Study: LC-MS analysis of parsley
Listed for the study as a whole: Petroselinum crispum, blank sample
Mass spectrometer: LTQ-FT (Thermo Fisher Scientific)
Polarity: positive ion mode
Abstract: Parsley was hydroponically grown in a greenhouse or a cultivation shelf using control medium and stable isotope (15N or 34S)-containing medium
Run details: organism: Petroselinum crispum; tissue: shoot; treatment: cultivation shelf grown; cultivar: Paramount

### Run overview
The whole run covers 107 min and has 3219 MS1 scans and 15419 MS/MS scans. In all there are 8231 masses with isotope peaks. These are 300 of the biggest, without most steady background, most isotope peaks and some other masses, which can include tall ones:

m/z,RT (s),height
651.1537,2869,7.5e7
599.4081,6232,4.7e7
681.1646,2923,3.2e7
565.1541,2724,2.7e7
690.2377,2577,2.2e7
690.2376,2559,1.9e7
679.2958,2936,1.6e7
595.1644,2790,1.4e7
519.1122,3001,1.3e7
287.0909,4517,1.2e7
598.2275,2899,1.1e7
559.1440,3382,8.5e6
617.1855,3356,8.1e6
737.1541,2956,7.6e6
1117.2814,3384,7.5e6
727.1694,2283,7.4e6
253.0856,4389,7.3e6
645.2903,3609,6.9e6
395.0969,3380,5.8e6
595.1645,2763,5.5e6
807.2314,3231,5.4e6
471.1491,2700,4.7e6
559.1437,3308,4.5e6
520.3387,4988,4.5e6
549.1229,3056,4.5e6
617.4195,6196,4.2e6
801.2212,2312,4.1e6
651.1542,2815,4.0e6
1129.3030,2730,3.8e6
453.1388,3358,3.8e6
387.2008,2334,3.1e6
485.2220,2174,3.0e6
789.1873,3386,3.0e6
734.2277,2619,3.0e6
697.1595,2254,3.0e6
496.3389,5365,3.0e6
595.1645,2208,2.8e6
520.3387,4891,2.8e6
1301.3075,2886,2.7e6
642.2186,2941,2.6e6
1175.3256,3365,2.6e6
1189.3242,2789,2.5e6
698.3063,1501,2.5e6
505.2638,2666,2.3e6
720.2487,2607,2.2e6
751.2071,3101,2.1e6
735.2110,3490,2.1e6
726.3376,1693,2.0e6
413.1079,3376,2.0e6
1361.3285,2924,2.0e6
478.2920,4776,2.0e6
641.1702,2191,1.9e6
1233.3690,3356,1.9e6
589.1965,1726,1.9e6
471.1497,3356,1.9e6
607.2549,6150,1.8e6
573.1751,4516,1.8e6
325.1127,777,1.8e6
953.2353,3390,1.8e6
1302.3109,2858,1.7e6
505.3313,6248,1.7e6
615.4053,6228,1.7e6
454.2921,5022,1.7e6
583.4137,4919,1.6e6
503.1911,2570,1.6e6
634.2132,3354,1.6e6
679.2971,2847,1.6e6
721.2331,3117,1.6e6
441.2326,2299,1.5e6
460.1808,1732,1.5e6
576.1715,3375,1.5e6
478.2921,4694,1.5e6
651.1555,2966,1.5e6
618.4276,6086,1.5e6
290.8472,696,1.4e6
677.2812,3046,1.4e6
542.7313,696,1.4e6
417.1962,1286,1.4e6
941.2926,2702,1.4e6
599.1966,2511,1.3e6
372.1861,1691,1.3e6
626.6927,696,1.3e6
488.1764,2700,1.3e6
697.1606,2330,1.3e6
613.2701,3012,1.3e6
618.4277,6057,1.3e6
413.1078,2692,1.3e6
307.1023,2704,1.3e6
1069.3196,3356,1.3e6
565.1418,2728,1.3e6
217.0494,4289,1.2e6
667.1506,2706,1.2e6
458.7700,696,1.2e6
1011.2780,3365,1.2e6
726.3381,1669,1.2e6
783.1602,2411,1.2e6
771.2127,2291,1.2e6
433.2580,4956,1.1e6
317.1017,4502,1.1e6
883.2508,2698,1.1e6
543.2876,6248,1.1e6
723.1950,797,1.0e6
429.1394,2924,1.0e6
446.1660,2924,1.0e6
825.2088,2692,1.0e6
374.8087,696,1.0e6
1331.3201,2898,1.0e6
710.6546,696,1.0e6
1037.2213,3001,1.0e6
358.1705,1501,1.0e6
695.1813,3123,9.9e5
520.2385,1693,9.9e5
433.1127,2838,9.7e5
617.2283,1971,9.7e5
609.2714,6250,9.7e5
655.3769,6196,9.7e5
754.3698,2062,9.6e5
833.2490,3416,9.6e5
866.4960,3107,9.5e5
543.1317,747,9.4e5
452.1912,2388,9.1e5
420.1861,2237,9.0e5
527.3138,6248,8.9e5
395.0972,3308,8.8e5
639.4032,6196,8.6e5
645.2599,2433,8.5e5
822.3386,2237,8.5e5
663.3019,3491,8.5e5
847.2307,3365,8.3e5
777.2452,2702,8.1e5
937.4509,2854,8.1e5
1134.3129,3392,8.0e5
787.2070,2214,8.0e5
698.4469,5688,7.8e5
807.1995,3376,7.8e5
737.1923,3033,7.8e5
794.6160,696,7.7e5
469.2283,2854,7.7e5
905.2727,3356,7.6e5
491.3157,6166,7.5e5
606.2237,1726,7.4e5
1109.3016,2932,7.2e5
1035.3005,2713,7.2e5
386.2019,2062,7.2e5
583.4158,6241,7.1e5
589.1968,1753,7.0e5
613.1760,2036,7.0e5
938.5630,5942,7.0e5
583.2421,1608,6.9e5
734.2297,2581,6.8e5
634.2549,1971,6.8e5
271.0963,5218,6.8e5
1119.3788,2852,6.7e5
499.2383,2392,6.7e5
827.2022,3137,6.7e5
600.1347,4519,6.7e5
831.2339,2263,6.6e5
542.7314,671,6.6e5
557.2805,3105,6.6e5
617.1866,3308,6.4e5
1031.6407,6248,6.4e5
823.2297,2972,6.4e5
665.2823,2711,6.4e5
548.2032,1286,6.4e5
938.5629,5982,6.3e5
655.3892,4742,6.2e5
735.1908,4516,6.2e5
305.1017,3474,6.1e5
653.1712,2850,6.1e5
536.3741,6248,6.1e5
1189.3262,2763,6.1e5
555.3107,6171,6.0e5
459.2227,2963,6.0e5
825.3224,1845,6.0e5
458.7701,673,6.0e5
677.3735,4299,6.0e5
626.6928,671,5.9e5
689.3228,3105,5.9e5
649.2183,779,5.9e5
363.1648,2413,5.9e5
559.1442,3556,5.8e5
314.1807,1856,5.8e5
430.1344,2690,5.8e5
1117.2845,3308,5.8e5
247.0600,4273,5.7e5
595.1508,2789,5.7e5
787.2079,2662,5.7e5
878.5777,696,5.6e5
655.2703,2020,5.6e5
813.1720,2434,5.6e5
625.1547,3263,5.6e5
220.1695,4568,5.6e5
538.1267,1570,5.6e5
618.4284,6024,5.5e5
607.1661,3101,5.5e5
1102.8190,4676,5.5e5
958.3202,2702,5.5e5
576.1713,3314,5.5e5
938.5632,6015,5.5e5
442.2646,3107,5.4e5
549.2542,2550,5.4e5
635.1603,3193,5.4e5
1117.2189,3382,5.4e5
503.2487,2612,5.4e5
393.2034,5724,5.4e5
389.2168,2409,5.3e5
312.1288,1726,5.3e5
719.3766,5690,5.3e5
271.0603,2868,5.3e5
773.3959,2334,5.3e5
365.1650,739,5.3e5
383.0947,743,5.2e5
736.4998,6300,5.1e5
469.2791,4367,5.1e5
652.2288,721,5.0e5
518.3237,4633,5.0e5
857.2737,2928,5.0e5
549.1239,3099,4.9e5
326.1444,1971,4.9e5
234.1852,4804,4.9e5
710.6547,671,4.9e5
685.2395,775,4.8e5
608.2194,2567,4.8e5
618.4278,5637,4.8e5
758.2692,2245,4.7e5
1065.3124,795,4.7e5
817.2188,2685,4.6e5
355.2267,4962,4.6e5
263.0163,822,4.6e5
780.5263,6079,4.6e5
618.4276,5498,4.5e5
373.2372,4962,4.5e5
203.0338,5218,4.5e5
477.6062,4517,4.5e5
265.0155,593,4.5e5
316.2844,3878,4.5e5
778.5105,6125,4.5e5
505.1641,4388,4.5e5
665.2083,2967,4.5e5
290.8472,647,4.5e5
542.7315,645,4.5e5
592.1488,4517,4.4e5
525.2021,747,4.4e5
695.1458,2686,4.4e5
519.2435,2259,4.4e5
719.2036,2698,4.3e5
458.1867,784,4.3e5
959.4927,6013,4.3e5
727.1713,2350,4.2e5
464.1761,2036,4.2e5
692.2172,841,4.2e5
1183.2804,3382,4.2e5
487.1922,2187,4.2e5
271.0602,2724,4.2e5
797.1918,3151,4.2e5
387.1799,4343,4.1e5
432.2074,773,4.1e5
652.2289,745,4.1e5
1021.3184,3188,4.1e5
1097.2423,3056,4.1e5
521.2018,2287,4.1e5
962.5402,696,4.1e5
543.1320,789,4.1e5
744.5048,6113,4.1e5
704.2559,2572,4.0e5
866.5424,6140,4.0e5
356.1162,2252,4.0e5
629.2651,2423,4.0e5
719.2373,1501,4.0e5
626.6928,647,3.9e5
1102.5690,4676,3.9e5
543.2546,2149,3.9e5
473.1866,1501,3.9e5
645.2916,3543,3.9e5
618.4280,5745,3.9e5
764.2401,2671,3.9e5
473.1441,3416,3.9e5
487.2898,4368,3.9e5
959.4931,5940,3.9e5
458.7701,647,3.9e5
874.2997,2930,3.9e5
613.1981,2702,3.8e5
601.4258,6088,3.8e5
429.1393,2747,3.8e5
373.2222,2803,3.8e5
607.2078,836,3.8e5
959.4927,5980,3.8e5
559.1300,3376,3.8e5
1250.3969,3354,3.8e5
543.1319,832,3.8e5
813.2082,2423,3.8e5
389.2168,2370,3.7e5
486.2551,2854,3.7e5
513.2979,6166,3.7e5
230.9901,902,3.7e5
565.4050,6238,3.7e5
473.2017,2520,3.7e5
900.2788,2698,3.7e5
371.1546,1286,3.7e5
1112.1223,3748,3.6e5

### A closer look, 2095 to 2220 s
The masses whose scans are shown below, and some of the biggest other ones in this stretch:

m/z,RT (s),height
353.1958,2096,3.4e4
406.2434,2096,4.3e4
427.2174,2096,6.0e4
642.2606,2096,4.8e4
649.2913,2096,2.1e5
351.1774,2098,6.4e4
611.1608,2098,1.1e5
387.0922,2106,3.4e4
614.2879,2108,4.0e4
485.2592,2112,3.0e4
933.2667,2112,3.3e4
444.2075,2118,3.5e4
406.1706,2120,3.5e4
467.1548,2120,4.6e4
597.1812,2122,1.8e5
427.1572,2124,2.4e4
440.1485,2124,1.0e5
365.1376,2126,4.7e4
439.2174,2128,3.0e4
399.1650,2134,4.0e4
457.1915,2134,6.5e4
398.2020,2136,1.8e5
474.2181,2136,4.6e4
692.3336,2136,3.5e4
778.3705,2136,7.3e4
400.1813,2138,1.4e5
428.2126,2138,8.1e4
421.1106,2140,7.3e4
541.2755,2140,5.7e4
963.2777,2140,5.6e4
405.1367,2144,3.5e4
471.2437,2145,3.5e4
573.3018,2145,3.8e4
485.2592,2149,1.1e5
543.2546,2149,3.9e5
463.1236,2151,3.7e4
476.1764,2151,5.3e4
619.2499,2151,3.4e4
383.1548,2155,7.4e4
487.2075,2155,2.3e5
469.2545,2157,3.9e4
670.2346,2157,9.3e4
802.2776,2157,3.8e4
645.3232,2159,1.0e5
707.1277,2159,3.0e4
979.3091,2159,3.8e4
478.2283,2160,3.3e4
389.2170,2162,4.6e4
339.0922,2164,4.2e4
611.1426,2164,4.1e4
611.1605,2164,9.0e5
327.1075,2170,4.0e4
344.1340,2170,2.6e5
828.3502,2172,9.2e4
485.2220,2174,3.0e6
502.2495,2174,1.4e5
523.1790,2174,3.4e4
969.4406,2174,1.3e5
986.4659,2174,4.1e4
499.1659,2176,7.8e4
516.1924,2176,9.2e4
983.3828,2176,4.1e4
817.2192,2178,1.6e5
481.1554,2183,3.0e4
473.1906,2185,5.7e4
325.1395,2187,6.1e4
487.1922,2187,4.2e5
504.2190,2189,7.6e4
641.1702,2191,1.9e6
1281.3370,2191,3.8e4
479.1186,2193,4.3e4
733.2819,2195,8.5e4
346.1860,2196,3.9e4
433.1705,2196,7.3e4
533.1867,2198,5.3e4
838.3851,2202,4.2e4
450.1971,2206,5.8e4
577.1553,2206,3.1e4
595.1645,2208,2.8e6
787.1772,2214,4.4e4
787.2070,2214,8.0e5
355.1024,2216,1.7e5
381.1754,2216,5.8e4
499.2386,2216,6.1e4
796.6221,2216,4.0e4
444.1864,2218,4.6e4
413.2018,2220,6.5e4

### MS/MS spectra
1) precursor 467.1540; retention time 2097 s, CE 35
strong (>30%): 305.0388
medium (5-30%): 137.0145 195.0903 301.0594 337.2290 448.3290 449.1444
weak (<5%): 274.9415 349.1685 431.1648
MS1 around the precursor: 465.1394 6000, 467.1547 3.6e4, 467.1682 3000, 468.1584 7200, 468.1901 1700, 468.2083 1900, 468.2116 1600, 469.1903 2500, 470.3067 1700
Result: Candidate ion formulas, none certain: C24H24FN4O3S+, score 0.31. Losses from the precursor: H2O to 449.1444.

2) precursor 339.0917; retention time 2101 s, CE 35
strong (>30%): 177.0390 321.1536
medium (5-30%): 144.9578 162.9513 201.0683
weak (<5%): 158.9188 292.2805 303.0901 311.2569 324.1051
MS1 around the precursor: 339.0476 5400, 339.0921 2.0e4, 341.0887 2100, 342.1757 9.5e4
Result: Ion formula probably C12H19O11+. Much of the strong signal is not assigned to this ion.

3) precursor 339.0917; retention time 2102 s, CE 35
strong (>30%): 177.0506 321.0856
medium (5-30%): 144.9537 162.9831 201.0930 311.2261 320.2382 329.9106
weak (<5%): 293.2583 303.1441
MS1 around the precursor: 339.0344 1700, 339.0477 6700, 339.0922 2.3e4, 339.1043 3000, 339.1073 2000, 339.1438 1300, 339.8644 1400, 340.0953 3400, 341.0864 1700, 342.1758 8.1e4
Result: Ion formula probably C12H19O11+. A better scan would help confirm this. Much of the strong signal is not assigned to this ion.

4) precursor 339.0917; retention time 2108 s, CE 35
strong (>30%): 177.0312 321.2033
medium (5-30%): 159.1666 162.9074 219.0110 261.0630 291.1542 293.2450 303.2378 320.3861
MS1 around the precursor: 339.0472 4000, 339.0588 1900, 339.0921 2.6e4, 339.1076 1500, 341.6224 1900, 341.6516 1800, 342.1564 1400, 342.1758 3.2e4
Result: Ion formula probably C12H19O11+. A better scan would help confirm this. Much of the strong signal is not assigned to this ion.

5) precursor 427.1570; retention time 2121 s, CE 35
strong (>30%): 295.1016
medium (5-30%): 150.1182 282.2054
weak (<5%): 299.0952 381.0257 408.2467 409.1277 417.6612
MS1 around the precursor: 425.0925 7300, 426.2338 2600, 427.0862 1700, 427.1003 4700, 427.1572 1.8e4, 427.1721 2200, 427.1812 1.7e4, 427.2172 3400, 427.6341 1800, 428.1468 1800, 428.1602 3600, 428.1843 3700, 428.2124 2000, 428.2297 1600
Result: Ion formula probably C18H28NaO10+. A better scan would help confirm this. The spectrum may be mixed.
Assigned peaks:
- 295.1016: C11H19O9+

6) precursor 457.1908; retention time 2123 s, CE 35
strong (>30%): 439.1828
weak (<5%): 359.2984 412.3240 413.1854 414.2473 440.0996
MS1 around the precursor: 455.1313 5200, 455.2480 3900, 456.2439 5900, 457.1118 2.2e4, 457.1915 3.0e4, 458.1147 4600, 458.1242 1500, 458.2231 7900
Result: Best formula C18H32O13 as [M+H]+; not identified further.
Assigned peaks:
- 439.1828: C18H31O12+ loss of H2O

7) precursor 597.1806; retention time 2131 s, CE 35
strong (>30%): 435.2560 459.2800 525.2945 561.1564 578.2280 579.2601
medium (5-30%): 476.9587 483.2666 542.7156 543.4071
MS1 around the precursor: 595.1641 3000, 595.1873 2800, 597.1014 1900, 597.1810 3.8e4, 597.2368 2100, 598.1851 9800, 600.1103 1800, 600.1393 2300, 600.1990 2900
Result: Ion formula probably C27H33O15+. Much of the strong signal is not assigned to this ion.

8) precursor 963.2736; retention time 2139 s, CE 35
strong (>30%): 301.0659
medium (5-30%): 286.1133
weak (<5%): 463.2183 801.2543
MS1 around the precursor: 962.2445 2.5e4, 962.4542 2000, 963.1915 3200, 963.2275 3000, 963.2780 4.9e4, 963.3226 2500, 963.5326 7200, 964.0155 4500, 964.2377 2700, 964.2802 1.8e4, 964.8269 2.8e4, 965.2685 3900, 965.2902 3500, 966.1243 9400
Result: Ion formula probably C44H51O24+.

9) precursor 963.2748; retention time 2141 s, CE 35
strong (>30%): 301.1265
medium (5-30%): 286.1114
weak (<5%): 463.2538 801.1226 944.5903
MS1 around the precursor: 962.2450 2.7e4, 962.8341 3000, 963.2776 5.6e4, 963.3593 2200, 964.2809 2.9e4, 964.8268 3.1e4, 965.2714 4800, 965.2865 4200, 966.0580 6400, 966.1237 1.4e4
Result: Ion formula probably C44H51O24+. A better scan would help confirm this.

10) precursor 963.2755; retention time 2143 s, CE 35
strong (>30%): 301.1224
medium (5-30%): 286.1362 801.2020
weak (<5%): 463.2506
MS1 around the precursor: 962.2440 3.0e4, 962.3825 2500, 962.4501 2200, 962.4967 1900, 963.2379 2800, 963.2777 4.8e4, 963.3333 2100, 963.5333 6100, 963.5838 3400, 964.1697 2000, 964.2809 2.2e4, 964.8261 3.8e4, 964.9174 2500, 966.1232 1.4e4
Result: Ion formula probably C44H51O24+. A better scan would help confirm this.
Assigned peaks:
- 286.1362: C21H18O+•
- 301.1224: C21H17O2+
- 801.2020: C41H37O17+

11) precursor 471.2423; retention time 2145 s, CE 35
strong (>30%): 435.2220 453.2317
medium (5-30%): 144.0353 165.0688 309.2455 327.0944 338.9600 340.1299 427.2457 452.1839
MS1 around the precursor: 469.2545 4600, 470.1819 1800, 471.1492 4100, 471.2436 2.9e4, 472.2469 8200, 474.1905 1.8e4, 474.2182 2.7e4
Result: Losses from the precursor: H2O to 453.2317, 2 H2O to 435.2220.

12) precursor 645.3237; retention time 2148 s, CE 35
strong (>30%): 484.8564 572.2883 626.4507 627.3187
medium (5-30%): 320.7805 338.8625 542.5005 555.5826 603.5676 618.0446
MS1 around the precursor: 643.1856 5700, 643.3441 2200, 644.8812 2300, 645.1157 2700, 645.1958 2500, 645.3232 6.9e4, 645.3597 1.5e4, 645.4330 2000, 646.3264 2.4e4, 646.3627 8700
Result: Ion formula probably C33H50NaO11+. Much of the strong signal is not assigned to this ion.

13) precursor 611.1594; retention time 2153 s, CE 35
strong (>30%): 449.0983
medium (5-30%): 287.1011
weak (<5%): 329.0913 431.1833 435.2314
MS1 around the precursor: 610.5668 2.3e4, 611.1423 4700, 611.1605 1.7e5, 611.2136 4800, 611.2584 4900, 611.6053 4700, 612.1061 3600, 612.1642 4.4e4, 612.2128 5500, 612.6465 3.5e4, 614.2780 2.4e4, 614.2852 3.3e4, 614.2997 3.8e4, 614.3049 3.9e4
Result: The ion is C27H31O16+. A better scan would help confirm this. Much of the strong signal is not assigned to this ion.

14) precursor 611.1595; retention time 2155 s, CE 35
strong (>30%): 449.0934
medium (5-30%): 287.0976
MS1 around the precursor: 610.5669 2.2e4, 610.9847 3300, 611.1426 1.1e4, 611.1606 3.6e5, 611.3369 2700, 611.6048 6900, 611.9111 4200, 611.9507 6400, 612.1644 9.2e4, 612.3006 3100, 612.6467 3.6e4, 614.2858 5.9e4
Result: The ion is C27H31O16+. A better scan would help confirm this.
Assigned peaks:
- 287.0976: C9H19O10+
- 449.0934: C17H21O14+

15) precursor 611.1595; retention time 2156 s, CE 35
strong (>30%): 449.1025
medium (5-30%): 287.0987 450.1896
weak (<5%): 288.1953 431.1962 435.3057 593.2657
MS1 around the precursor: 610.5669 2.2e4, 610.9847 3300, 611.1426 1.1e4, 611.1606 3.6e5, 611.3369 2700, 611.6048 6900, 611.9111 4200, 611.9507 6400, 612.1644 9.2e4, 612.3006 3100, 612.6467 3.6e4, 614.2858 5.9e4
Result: The ion is C27H31O16+. A better scan would help confirm this. Much of the strong signal is not assigned to this ion.

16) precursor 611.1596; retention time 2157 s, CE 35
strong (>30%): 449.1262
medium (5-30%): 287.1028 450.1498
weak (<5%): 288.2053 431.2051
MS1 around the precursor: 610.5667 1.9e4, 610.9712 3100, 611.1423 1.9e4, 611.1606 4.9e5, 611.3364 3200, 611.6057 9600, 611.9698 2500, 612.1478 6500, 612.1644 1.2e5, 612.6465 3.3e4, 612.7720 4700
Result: The ion is C27H31O16+. A better scan would help confirm this.

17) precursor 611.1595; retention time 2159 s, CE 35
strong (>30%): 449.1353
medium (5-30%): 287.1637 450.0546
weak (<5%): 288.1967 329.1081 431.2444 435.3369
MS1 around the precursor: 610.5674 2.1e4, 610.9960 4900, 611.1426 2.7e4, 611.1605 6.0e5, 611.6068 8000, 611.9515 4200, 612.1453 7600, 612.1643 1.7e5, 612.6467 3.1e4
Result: Ion formula probably C27H31O16+. A better scan would help confirm this. Much of the strong signal is not assigned to this ion.

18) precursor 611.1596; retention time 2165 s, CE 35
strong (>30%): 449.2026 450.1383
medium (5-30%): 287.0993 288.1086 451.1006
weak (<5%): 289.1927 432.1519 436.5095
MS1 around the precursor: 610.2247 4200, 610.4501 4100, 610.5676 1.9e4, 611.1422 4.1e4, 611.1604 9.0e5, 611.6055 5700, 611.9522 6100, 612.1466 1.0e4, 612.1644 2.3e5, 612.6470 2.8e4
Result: The ion is C27H31O16+. A better scan would help confirm this.
Assigned peaks:
- 450.1383: C18H26O13+•
- 451.1006: C24H19O9+

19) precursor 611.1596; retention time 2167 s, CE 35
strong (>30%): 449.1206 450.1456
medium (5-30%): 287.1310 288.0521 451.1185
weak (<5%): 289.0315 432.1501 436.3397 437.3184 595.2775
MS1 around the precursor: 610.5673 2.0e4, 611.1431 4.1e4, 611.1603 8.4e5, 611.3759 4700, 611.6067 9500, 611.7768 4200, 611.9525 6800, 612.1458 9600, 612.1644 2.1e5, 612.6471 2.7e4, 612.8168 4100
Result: The ion is C27H31O16+. A better scan would help confirm this. Much of the strong signal is not assigned to this ion.

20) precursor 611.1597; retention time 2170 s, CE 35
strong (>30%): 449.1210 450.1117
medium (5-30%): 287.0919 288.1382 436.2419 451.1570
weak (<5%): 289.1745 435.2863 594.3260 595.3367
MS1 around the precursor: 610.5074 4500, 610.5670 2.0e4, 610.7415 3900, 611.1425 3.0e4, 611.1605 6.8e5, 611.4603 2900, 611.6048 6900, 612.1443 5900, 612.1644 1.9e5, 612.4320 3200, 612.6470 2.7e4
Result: The ion is C27H31O16+. A better scan would help confirm this.

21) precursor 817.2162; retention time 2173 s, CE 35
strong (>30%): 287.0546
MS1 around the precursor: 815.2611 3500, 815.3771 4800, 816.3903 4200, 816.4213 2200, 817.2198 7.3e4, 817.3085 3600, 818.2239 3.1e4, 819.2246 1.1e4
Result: Ion formula probably C38H41O20+. A better scan would help confirm this.
Assigned peaks:
- 287.0546: C15H11O6+
Possible structures (probability):
- COc1cc(C=CC(=O)OCC2OC(OCC3OC(Oc4cc5c(O)cc(O)cc5[o+]c4-c4ccc(O)c(O)c4)C(O)C(O)C3O)C(O)C(O)C2O)cc(OC)c1O as [M]+ 0.17
- COc1cc(C=CC(=O)OCC2OC(Oc3ccc(-c4oc5cc(O)cc(O)c5c(=O)c4OC4OC(CO)C(O)C(O)C4O)cc3)C(O)C(O)C2O)cc(OC)c1O as [M+H]+ 0.06
- COc1cc(C=CC(=O)OCC2OC(OC3C(Oc4c(-c5ccc(O)cc5)oc5cc(O)cc(O)c5c4=O)OC(CO)C(O)C3O)C(O)C(O)C2O)cc(OC)c1O as [M+H]+ 0.03
- Alatanin 1, COc1cc(C=CC(=O)OC2C(COC3OC(CO)C(O)C(O)C3O)OC(Oc3cc4c(O)cc(O)cc4[o+]c3-c3ccc(O)c(O)c3)C(O)C2O)cc(OC)c1O as [M]+ 0.03
- COc1cc(C=CC(=O)OC2C(CO)OC(OCC3OC(Oc4cc5c(O)cc(O)cc5[o+]c4-c4ccc(O)c(O)c4)C(O)C(O)C3O)C(O)C2O)cc(OC)c1O as [M]+ 0.03
- not listed 0.68

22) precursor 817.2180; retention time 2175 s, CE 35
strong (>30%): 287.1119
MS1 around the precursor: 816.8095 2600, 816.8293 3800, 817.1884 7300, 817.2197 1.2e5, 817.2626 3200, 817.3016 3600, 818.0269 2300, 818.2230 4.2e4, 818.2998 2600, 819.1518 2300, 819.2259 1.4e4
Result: Ion formula probably C38H41O20+. A better scan would help confirm this.
Assigned peaks:
- 287.1119: C13H19O7+
Possible structures (probability):
- COc1cc(C=CC(=O)OCC2OC(OCC3OC(Oc4cc5c(O)cc(O)cc5[o+]c4-c4ccc(O)c(O)c4)C(O)C(O)C3O)C(O)C(O)C2O)cc(OC)c1O as [M]+ 0.17
- COc1cc(C=CC(=O)OCC2OC(Oc3ccc(-c4oc5cc(O)cc(O)c5c(=O)c4OC4OC(CO)C(O)C(O)C4O)cc3)C(O)C(O)C2O)cc(OC)c1O as [M+H]+ 0.06
- COc1cc(C=CC(=O)OCC2OC(OC3C(Oc4c(-c5ccc(O)cc5)oc5cc(O)cc(O)c5c4=O)OC(CO)C(O)C3O)C(O)C(O)C2O)cc(OC)c1O as [M+H]+ 0.03
- Alatanin 1, COc1cc(C=CC(=O)OC2C(COC3OC(CO)C(O)C(O)C3O)OC(Oc3cc4c(O)cc(O)cc4[o+]c3-c3ccc(O)c(O)c3)C(O)C2O)cc(OC)c1O as [M]+ 0.03
- COc1cc(C=CC(=O)OC2C(CO)OC(OCC3OC(Oc4cc5c(O)cc(O)cc5[o+]c4-c4ccc(O)c(O)c4)C(O)C(O)C3O)C(O)C2O)cc(OC)c1O as [M]+ 0.03
- not listed 0.68

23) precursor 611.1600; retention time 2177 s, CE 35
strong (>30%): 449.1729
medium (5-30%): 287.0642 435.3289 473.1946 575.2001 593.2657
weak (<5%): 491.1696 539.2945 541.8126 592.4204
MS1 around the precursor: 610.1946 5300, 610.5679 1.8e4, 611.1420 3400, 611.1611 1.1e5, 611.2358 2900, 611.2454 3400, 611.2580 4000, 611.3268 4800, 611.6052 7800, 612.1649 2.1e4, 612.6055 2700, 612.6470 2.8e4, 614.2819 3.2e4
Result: The ion is C27H31O16+. A better scan would help confirm this. Much of the strong signal is not assigned to this ion.

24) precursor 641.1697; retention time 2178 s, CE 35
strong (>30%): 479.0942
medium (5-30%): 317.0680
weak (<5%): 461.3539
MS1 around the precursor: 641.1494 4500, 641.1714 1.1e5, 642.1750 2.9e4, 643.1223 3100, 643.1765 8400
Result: The ion is C28H33O17+. A better scan would help confirm this.

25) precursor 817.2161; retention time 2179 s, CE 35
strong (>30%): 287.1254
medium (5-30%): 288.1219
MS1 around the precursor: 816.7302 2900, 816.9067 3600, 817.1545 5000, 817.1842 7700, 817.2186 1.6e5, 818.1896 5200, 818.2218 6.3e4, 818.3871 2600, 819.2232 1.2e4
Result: Ion formula probably C38H41O20+. A better scan would help confirm this.

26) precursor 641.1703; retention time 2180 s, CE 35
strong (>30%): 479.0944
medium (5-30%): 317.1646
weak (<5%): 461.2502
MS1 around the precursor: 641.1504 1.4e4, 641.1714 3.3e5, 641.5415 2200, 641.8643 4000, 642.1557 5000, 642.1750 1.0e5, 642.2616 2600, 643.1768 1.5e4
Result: The ion is C28H33O17+. A better scan would help confirm this.

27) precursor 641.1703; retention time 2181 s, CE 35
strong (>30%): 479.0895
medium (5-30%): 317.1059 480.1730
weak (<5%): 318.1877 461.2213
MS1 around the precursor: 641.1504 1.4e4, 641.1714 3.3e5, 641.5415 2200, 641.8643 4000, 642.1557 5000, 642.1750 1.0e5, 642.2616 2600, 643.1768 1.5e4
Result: The ion is C28H33O17+. A better scan would help confirm this. Much of the strong signal is not assigned to this ion.

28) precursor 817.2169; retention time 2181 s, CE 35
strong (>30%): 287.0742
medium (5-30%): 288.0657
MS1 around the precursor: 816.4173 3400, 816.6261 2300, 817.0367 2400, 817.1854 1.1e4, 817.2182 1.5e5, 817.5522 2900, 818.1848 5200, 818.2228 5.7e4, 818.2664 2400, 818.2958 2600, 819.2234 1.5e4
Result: Ion formula probably C38H41O20+. A better scan would help confirm this.

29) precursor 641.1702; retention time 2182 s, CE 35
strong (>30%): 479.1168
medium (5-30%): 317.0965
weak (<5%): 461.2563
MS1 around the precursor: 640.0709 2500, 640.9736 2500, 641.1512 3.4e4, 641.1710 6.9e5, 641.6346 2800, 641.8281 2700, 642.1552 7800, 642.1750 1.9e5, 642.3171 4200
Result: Ion formula probably C28H33O17+.
Assigned peaks:
- 317.0965: C24H13O+
- 479.1168: C22H23O12+
Possible structures for C28H33O17 [M]+ (probability):
- Petunidin 3,5-O-diglucoside, COc1cc(-c2[o+]c3cc(O)cc(OC4OC(CO)C(O)C(O)C4O)c3cc2OC2OC(CO)C(O)C(O)C2O)cc(O)c1O 0.15
- not listed 0.85

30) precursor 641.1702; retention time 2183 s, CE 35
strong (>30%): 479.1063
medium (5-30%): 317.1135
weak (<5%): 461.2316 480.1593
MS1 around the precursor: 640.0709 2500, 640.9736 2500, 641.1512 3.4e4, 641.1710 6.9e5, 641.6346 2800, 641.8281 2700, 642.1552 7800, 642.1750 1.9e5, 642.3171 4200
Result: The ion is C28H33O17+. A better scan would help confirm this.

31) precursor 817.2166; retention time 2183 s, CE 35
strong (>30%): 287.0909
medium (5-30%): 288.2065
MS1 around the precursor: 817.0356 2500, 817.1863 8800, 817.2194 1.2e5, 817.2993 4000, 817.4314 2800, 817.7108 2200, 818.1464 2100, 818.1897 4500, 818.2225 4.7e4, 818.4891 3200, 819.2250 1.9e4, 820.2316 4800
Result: Ion formula probably C38H41O20+. Likely class: Tannins.
Assigned peaks:
- 287.0909: C16H15O5+

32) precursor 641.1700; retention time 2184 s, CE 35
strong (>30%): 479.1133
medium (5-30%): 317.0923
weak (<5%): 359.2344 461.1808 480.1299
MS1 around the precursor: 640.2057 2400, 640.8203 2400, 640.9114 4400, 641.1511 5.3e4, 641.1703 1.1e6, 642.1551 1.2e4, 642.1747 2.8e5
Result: Ion formula probably C28H33O17+. A better scan would help confirm this. Much of the strong signal is not assigned to this ion.

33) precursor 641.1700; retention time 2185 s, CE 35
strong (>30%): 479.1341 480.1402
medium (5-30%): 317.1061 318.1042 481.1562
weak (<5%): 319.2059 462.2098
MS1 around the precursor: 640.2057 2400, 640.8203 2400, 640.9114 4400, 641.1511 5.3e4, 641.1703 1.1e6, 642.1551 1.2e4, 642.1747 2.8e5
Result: The ion is C28H33O17+. A better scan would help confirm this.
Assigned peaks:
- 318.1042: C24H14O+•
- 479.1341: C26H23O9+
- 480.1402: C26H24O9+•
Possible structures for C28H33O17 [M]+ (probability):
- Petunidin 3,5-O-diglucoside, COc1cc(-c2[o+]c3cc(O)cc(OC4OC(CO)C(O)C(O)C4O)c3cc2OC2OC(CO)C(O)C(O)C2O)cc(O)c1O 0.24
- COc1cc(-c2[o+]c3cc(OC4OC(CO)C(O)C(O)C4O)cc(O)c3cc2OC2OC(CO)C(O)C(O)C2O)cc(O)c1O 0.03
- not listed 0.73

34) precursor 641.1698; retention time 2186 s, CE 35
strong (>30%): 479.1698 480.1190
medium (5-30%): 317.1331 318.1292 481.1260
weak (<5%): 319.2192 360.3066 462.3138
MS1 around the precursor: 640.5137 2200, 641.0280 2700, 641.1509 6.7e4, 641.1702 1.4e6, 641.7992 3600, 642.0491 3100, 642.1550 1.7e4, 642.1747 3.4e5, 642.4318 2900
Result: Ion formula probably C28H33O17+. A better scan would help confirm this. Much of the strong signal is not assigned to this ion.

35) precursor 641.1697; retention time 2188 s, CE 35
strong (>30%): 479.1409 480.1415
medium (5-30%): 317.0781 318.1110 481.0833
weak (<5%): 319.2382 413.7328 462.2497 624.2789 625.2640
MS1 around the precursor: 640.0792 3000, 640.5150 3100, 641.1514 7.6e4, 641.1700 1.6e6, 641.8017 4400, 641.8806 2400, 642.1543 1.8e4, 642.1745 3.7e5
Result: The ion is C28H33O17+. A better scan would help confirm this.
Assigned peaks:
- 318.1110: C17H18O6+•
- 479.1409: C19H27O14+
- 480.1415: C26H24O9+•
- 481.0833: C17H21O16+
Possible structures for C28H33O17 [M]+ (probability):
- Petunidin 3,5-O-diglucoside, COc1cc(-c2[o+]c3cc(O)cc(OC4OC(CO)C(O)C(O)C4O)c3cc2OC2OC(CO)C(O)C(O)C2O)cc(O)c1O 0.23
- COc1cc(-c2[o+]c3cc(OC4OC(CO)C(O)C(O)C4O)cc(O)c3cc2OC2OC(CO)C(O)C(O)C2O)cc(O)c1O 0.04
- not listed 0.73

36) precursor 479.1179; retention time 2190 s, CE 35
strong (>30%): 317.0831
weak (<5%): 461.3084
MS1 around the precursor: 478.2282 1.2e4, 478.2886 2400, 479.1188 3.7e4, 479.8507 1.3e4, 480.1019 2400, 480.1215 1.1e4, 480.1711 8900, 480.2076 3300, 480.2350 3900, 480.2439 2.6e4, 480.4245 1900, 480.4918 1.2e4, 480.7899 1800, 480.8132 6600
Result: Elutes with scan 29, which has this ion among its fragments, so it may be a piece broken off in the ion source. From this scan alone: Ion formula probably C22H23O12+. Possibly formed in the source.

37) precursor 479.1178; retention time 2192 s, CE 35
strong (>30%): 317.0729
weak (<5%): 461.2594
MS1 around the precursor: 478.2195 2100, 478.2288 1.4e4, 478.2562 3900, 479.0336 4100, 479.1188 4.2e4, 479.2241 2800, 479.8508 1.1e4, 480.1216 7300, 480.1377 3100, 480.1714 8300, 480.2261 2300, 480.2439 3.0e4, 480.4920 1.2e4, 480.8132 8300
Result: Elutes with scan 29, whose fragments include this mass, so it may be a piece broken off in the ion source. Going by this scan only: Ion formula probably C22H23O12+.

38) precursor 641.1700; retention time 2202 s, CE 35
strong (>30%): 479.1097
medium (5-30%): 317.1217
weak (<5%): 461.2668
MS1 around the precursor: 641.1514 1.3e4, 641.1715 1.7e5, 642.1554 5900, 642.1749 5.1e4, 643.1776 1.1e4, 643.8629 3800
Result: Ion formula probably C28H33O17+. A better scan would help confirm this. Much of the strong signal is not assigned to this ion.

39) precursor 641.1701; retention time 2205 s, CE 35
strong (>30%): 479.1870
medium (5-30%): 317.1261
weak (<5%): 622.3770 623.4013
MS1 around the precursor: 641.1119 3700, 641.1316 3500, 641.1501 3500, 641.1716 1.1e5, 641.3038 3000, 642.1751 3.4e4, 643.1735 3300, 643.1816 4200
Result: Ion formula probably C28H33O17+. A better scan would help confirm this.

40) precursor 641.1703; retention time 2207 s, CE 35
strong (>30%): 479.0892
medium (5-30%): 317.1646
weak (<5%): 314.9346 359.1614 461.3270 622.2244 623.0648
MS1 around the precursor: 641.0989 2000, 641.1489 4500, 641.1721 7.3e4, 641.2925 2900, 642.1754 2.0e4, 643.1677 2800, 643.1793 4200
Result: Ion formula probably C28H33O17+. A better scan would help confirm this. Much of the strong signal is not assigned to this ion.

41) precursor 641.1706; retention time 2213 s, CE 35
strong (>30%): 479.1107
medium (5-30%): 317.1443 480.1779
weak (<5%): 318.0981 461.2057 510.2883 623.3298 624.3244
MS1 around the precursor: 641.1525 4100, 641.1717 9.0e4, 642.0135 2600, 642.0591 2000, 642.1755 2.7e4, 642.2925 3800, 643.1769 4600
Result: Ion formula probably C28H33O17+. Much of the strong signal is not assigned to this ion.

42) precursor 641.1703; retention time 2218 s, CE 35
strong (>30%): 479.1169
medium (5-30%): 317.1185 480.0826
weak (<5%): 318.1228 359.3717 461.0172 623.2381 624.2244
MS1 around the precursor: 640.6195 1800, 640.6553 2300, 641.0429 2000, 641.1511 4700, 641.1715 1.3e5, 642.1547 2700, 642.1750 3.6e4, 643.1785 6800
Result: Ion formula probably C28H33O17+. A better scan would help confirm this.
Assigned peaks:
- 317.1185: C21H17O3+
- 479.1169: C22H23O12+
Possible structures (probability):
- Petunidin 3,5-O-diglucoside, COc1cc(-c2[o+]c3cc(O)cc(OC4OC(CO)C(O)C(O)C4O)c3cc2OC2OC(CO)C(O)C(O)C2O)cc(O)c1O as [M]+ 0.07
- COc1cc(-c2oc3cc(O)cc(O)c3c(=O)c2OC2OC(CO)C(O)C(O)C2O)ccc1OC1OC(O)C(O)C(O)C1CO as [M+H]+ 0.04
- not listed 0.89

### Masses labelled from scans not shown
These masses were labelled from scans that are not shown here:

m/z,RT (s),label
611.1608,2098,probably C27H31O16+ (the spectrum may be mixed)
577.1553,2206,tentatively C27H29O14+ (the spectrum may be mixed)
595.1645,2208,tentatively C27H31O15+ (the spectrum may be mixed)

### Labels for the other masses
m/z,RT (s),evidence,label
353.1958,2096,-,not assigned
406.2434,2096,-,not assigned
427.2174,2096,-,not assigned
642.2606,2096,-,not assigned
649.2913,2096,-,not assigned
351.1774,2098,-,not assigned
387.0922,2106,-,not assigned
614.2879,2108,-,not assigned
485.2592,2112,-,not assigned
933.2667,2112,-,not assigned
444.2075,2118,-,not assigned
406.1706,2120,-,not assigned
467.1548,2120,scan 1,not assigned
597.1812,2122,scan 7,tentatively C27H33O15+ (the spectrum may be mixed)
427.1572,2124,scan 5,tentatively C18H28NaO10+ (the spectrum may be mixed)
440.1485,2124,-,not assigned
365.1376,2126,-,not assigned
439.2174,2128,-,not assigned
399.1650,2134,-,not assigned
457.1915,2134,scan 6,probably C18H32O13 [M+H]+
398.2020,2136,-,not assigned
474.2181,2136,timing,probably [M+NH4]+ of the molecule that gives 457.1915 (C18H32O13)
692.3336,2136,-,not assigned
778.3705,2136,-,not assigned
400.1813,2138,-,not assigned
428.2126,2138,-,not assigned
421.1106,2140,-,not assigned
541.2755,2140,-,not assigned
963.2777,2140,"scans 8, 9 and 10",tentatively C44H51O24+
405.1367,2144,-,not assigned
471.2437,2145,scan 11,not assigned
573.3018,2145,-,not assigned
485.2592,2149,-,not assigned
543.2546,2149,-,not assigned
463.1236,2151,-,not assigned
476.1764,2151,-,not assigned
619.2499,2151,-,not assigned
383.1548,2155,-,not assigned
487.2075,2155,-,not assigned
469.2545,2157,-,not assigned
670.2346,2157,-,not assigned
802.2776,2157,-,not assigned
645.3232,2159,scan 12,tentatively C33H50NaO11+ (the spectrum may be mixed)
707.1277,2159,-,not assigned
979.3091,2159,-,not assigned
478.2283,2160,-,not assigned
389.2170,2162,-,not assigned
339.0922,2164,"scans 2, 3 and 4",tentatively C12H19O11+ (the spectrum may be mixed)
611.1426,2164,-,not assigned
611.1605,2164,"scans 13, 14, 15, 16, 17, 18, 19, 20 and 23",probably C27H31O16+ (the spectrum may be mixed)
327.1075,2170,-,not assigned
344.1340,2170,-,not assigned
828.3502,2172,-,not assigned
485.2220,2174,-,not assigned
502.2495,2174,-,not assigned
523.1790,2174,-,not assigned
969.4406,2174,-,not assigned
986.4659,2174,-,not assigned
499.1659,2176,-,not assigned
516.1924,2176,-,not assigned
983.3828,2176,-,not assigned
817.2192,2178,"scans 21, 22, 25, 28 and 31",tentatively C38H41O20+
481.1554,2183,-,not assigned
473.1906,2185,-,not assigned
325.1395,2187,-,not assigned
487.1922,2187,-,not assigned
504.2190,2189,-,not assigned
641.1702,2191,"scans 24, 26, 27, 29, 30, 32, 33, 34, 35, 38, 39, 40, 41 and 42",probably C28H33O17+
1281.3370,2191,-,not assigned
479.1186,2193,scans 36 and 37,tentatively C22H23O12+
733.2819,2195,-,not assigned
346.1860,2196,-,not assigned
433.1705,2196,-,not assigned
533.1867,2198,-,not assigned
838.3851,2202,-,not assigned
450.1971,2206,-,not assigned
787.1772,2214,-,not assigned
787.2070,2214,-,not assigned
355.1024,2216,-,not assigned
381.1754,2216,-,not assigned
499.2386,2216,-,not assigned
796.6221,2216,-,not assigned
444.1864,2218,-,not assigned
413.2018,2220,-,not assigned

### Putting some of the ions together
- At 2134 s, 2 masses probably come from one molecule, C18H32O13: 457.1915 [M+H]+ and 474.2181 [M+NH4]+.